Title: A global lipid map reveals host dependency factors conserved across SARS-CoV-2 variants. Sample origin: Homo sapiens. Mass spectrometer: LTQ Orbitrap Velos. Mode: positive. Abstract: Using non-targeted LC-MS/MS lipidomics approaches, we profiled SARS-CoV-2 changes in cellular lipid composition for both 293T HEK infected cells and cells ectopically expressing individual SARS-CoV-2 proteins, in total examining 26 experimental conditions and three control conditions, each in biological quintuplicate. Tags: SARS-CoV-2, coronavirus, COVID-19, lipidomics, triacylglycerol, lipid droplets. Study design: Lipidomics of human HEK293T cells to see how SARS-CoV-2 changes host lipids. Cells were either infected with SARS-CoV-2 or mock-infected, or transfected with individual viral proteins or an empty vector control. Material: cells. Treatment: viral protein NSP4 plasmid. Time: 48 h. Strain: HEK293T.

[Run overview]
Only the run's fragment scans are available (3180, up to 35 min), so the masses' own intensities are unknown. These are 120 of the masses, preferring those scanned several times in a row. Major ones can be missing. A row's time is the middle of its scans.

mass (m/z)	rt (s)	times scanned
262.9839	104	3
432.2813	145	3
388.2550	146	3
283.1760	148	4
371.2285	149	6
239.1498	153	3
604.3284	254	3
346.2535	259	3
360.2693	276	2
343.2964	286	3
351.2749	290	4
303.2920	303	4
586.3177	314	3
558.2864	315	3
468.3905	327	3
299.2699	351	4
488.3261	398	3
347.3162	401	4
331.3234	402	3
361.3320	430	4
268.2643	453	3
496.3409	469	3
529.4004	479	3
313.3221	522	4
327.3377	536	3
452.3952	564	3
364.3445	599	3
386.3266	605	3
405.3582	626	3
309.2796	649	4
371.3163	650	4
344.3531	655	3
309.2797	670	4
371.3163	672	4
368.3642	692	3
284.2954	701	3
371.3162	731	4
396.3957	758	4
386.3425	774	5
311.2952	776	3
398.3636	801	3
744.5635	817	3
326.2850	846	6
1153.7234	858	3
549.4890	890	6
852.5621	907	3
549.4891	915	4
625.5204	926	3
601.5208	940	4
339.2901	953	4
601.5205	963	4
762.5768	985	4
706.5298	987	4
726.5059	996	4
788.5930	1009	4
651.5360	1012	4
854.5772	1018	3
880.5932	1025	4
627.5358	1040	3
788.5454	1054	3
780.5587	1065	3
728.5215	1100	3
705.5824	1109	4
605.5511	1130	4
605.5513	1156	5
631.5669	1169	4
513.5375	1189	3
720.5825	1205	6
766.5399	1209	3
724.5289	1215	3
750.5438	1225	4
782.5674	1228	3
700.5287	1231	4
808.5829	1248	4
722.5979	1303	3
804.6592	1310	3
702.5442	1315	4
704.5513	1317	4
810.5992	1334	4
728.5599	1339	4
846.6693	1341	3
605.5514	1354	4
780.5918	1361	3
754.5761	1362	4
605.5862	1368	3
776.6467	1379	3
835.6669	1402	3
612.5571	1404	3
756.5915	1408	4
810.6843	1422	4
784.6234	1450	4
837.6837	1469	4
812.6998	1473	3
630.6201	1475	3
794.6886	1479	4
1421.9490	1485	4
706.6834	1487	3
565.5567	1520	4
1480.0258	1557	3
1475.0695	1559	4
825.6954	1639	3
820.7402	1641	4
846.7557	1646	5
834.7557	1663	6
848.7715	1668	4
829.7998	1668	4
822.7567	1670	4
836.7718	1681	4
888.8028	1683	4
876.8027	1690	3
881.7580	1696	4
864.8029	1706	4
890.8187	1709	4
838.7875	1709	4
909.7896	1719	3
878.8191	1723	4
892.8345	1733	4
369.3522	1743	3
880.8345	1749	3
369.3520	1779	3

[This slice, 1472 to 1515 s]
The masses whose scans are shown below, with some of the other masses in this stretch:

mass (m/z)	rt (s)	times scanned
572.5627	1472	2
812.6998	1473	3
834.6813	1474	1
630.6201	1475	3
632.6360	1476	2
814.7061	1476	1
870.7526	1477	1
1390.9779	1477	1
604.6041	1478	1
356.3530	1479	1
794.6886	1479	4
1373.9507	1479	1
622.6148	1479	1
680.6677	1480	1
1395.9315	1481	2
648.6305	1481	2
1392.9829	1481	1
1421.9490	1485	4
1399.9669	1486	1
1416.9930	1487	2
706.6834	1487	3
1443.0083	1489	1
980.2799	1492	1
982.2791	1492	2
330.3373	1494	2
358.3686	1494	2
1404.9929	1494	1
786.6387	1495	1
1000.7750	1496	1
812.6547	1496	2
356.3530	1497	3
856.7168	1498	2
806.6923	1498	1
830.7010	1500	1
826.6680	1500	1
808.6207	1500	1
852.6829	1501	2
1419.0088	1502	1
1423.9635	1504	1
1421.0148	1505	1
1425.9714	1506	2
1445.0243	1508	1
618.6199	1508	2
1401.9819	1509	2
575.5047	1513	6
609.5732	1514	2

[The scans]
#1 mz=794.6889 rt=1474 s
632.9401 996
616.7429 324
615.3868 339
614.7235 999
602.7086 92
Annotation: Composition C48H92NO7+; not identified further. A better scan would help confirm this. Much of the strong signal is not assigned to this ion.

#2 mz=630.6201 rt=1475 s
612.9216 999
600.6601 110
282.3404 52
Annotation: Composition C42H80NO2+; not identified further. A better scan would help confirm this. Much of the strong signal is not assigned to this ion.

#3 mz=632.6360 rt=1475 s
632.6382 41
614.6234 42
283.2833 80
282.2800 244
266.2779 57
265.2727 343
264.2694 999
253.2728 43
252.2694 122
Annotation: Level 3: Cer 18:1;O2/24:0 | C42H83NO3 | [M+H-H2O]+.
Assigned peaks: 252.2694: C17H34N+; 264.2694: C18H34N+; 282.2800: C18H36NO+; 614.6234: C42H80NO+ (H2O lost); 632.6382: precursor

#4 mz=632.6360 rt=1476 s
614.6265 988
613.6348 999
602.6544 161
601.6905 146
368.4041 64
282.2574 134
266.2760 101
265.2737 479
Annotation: Tentative composition C42H82NO2+. A better scan would help confirm this. Much of the strong signal is not assigned to this ion.

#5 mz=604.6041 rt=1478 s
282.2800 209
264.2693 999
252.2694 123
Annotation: Lipid: Cer 18:1;O2/22:0 (C40H79NO3, [M+H-H2O]+).
Assigned peaks: 252.2694: C17H34N+; 264.2693: C18H34N+; 282.2800: C18H36NO+

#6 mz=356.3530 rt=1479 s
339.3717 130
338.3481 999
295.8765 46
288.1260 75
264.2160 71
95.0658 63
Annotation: Tentative composition C22H46NO2+. Much of the strong signal is not assigned to this ion.

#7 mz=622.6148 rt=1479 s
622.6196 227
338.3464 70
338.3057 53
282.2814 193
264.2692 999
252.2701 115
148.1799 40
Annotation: The fragments point to ceramide: Cer 18:1;O2/22:0, C40H79NO3, [M+H]+. Double-bond positions are not determined.
Assigned peaks: 252.2701: C17H34N+; 264.2692: C18H34N+; 338.3057: C21H40NO2+; 622.6196: precursor

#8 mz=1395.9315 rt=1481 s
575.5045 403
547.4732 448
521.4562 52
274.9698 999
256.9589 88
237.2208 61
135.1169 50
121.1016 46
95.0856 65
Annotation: Ion C75H138NaO17P2+, likely [M+Na]+ of C75H138O17P2; structure open. (p = 0.82). Likely class: Glycerophospholipids.
Assigned peaks: 95.0856: C7H11+; 121.1016: C9H13+; 135.1169: C10H15+; 256.9589: C3H8NaO8P2+; 274.9698: C3H10NaO9P2+

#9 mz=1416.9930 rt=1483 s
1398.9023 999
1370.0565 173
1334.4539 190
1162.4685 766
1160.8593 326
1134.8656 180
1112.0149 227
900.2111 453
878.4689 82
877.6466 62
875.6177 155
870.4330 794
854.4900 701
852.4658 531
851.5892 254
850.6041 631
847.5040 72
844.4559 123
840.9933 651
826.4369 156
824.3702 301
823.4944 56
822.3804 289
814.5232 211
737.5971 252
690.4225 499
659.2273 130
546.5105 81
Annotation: Tentative composition C77H144NO17P2+. Much of the strong signal is not assigned to this ion.

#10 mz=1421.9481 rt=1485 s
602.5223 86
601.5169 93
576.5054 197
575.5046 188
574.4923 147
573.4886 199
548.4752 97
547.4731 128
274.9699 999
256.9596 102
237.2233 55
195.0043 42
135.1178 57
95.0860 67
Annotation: A weak lead: CL 68:5, C77H140O17P2, [M+Na]+. Another ion of the same compound would help confirm this. (p = 0.61).
Assigned peaks: 95.0860: C7H11+; 135.1178: C10H15+; 195.0043: C3H9NaO6P+; 256.9596: C3H8NaO8P2+; 274.9699: C3H10NaO9P2+

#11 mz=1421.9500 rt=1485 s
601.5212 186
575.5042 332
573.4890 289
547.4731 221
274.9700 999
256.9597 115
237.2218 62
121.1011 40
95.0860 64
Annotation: A weak lead: CL 68:5, C77H140O17P2, [M+Na]+. Another ion of the same compound would help confirm this. (p = 0.53).
Assigned peaks: 95.0860: C7H11+; 121.1011: C9H13+; 237.2218: C16H29O+; 256.9597: C3H8NaO8P2+; 274.9700: C3H10NaO9P2+

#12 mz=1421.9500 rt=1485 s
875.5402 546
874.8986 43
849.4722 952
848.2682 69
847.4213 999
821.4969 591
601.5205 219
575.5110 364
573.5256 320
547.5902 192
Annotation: Tentative composition C77H140NaO17P2+. Another ion of the same compound would help confirm this. Much of the strong signal is not assigned to this ion.

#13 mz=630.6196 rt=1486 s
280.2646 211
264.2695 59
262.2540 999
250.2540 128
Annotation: Composition C42H80NO2+; not identified further. (p = 1.00). Likely class: Fatty Acyls.
Assigned peaks: 250.2540: C17H32N+; 262.2540: C18H32N+; 264.2695: C18H34N+; 280.2646: C18H34NO+

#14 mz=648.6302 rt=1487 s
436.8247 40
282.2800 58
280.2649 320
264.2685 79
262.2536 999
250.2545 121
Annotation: Ion C42H82NO3+, likely [M+H]+ of C42H81NO3; structure open. (p = 0.95).
Assigned peaks: 250.2545: C17H32N+; 262.2536: C18H32N+; 264.2685: C18H34N+; 280.2649: C18H34NO+; 282.2800: C18H36NO+

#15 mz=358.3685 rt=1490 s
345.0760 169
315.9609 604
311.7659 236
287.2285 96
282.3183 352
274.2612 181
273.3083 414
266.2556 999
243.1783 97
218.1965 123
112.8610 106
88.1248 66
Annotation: Tentative composition C22H48NO2+.

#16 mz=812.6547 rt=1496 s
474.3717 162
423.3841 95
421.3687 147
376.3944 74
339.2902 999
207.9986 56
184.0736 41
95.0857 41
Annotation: Ion C47H91NO7P+, likely [M+H]+ of C47H90NO7P; structure open. (p = 0.99). Likely class: Glycerophospholipids.
Assigned peaks: 95.0857: C7H11+; 184.0736: C5H15NO4P+; 339.2902: C21H39O3+; 376.3944: C26H50N+; 421.3687: C27H49O3+; 423.3841: C27H51O3+; 474.3717: C26H53NO4P+

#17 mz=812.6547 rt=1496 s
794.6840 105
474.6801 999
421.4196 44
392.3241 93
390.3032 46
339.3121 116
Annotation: Composition C47H91NO7P+; not identified further. A better scan would help confirm this.

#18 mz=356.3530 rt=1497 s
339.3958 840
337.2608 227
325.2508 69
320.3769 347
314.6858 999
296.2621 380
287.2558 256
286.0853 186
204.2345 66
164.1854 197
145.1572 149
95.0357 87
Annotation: Composition C22H46NO2+; not identified further. Much of the strong signal is not assigned to this ion.

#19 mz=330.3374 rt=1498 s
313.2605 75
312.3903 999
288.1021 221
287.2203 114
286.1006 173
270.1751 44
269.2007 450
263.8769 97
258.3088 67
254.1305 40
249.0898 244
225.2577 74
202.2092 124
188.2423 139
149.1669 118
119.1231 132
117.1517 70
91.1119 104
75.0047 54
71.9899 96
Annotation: Tentative composition C20H44NO2+. Much of the strong signal is not assigned to this ion.

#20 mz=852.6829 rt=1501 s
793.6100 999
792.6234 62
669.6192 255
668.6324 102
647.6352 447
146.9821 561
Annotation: Ion C48H96NNaO7P+, likely [M+Na]+ of C48H96NO7P; structure open. (p = 0.77). Likely class: Glycerophospholipids.
Assigned peaks: 146.9821: C2H5NaO4P+; 647.6352: C43H83O3+; 668.6324: C43H83NNaO2+; 792.6234: C45H88NNaO6P+ (C3H8O lost); 793.6100: C45H87NaO7P+ (C3H9N lost)

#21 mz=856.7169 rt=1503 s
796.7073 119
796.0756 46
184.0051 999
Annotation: Tentative composition C50H99NO7P+. A better scan would help confirm this. Much of the strong signal is not assigned to this ion.

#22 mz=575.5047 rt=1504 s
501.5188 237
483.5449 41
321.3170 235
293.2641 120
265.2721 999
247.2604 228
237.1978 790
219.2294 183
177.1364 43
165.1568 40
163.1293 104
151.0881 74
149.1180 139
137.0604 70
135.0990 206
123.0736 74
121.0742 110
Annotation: Tentative composition C37H67O4+. A better scan would help confirm this. Much of the strong signal is not assigned to this ion.

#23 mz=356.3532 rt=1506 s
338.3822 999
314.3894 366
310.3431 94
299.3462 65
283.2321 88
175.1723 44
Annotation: Tentative composition C22H46NO2+. Much of the strong signal is not assigned to this ion.

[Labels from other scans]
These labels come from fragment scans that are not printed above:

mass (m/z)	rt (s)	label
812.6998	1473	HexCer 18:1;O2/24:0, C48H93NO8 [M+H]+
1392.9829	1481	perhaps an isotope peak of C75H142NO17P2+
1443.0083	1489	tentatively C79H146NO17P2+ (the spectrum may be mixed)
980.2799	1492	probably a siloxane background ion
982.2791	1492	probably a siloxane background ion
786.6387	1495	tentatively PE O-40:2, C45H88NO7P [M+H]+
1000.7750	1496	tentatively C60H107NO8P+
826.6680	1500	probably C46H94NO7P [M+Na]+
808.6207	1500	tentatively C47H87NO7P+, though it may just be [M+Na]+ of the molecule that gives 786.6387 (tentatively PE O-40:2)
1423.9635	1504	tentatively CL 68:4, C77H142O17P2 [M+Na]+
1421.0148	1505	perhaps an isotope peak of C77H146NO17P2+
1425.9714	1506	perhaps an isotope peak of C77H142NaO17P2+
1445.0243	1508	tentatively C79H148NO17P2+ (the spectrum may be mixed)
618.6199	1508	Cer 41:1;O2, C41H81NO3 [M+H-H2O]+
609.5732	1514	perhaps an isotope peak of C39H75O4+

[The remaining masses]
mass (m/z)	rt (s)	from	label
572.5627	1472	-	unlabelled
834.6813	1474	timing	probably [M+Na]+ of the molecule that gives 812.6998 (HexCer 18:1;O2/24:0)
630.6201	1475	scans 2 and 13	probably C42H80NO2+ (the spectrum may be mixed)
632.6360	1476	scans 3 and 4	Cer 18:1;O2/24:0, C42H83NO3 [M+H-H2O]+
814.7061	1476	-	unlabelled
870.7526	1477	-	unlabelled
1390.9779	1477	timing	probably [M+NH4]+ of the molecule that gives 1395.9315 (C75H138O17P2)
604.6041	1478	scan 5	Cer 18:1;O2/22:0, C40H79NO3 [M+H-H2O]+
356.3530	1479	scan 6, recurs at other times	tentatively C22H46NO2+ (the spectrum may be mixed) (perhaps background, or a peak's tail)
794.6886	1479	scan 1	probably C48H92NO7+ (the spectrum may be mixed)
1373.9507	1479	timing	probably [M+H]+ of the molecule that gives 1395.9315 (C75H138O17P2)
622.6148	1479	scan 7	Cer 18:1;O2/22:0, C40H79NO3 [M+H]+
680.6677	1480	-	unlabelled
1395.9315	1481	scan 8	probably C75H138O17P2 [M+Na]+
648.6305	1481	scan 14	probably C42H81NO3 [M+H]+
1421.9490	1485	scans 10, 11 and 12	tentatively CL 68:5, C77H140O17P2 [M+Na]+
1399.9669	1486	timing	probably [M+H]+ of the molecule that gives 1421.9490 (tentatively CL 68:5)
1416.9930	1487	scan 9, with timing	probably [M+NH4]+ of the molecule that gives 1421.9490 (tentatively CL 68:5)
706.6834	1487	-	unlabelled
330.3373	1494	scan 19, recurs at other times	tentatively C20H44NO2+ (the spectrum may be mixed) (perhaps background, or a peak's tail)
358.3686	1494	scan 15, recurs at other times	tentatively C22H48NO2+ (perhaps background, or a peak's tail)
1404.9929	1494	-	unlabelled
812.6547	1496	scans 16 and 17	probably C47H90NO7P [M+H]+
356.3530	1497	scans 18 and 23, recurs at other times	probably C22H46NO2+ (the spectrum may be mixed) (perhaps background, or a peak's tail)
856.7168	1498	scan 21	tentatively C50H99NO7P+ (the spectrum may be mixed)
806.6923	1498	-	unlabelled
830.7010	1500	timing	probably [M+H]+ of the molecule that gives 852.6829 (C48H96NO7P)
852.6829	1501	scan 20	probably C48H96NO7P [M+Na]+
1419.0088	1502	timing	probably [M+NH4]+ of the molecule that gives 1423.9635 (tentatively CL 68:4)
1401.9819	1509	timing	probably [M+H]+ of the molecule that gives 1423.9635 (tentatively CL 68:4)
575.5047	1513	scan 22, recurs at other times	tentatively C37H67O4+ (the spectrum may be mixed) (perhaps background, or a peak's tail)

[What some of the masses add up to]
- At 1473 s, 2 masses probably come from one molecule, HexCer 18:1;O2/24:0 (C48H93NO8): 812.6998 [M+H]+ and 834.6813 [M+Na]+.
- At 1481 s, 3 masses probably come from one molecule, C75H138O17P2: 1395.9315 [M+Na]+, 1373.9507 [M+H]+ and 1390.9779 [M+NH4]+.
- At 1485 s, 3 masses probably come from one molecule, tentatively CL 68:5 (C77H140O17P2): 1421.9490 [M+Na]+, 1399.9669 [M+H]+ and 1416.9930 [M+NH4]+.
- At 1501 s, 2 masses probably come from one molecule, C48H96NO7P: 852.6829 [M+Na]+ and 830.7010 [M+H]+.
- At 1504 s, 3 masses probably come from one molecule, tentatively CL 68:4 (C77H142O17P2): 1423.9635 [M+Na]+, 1401.9819 [M+H]+ and 1419.0088 [M+NH4]+.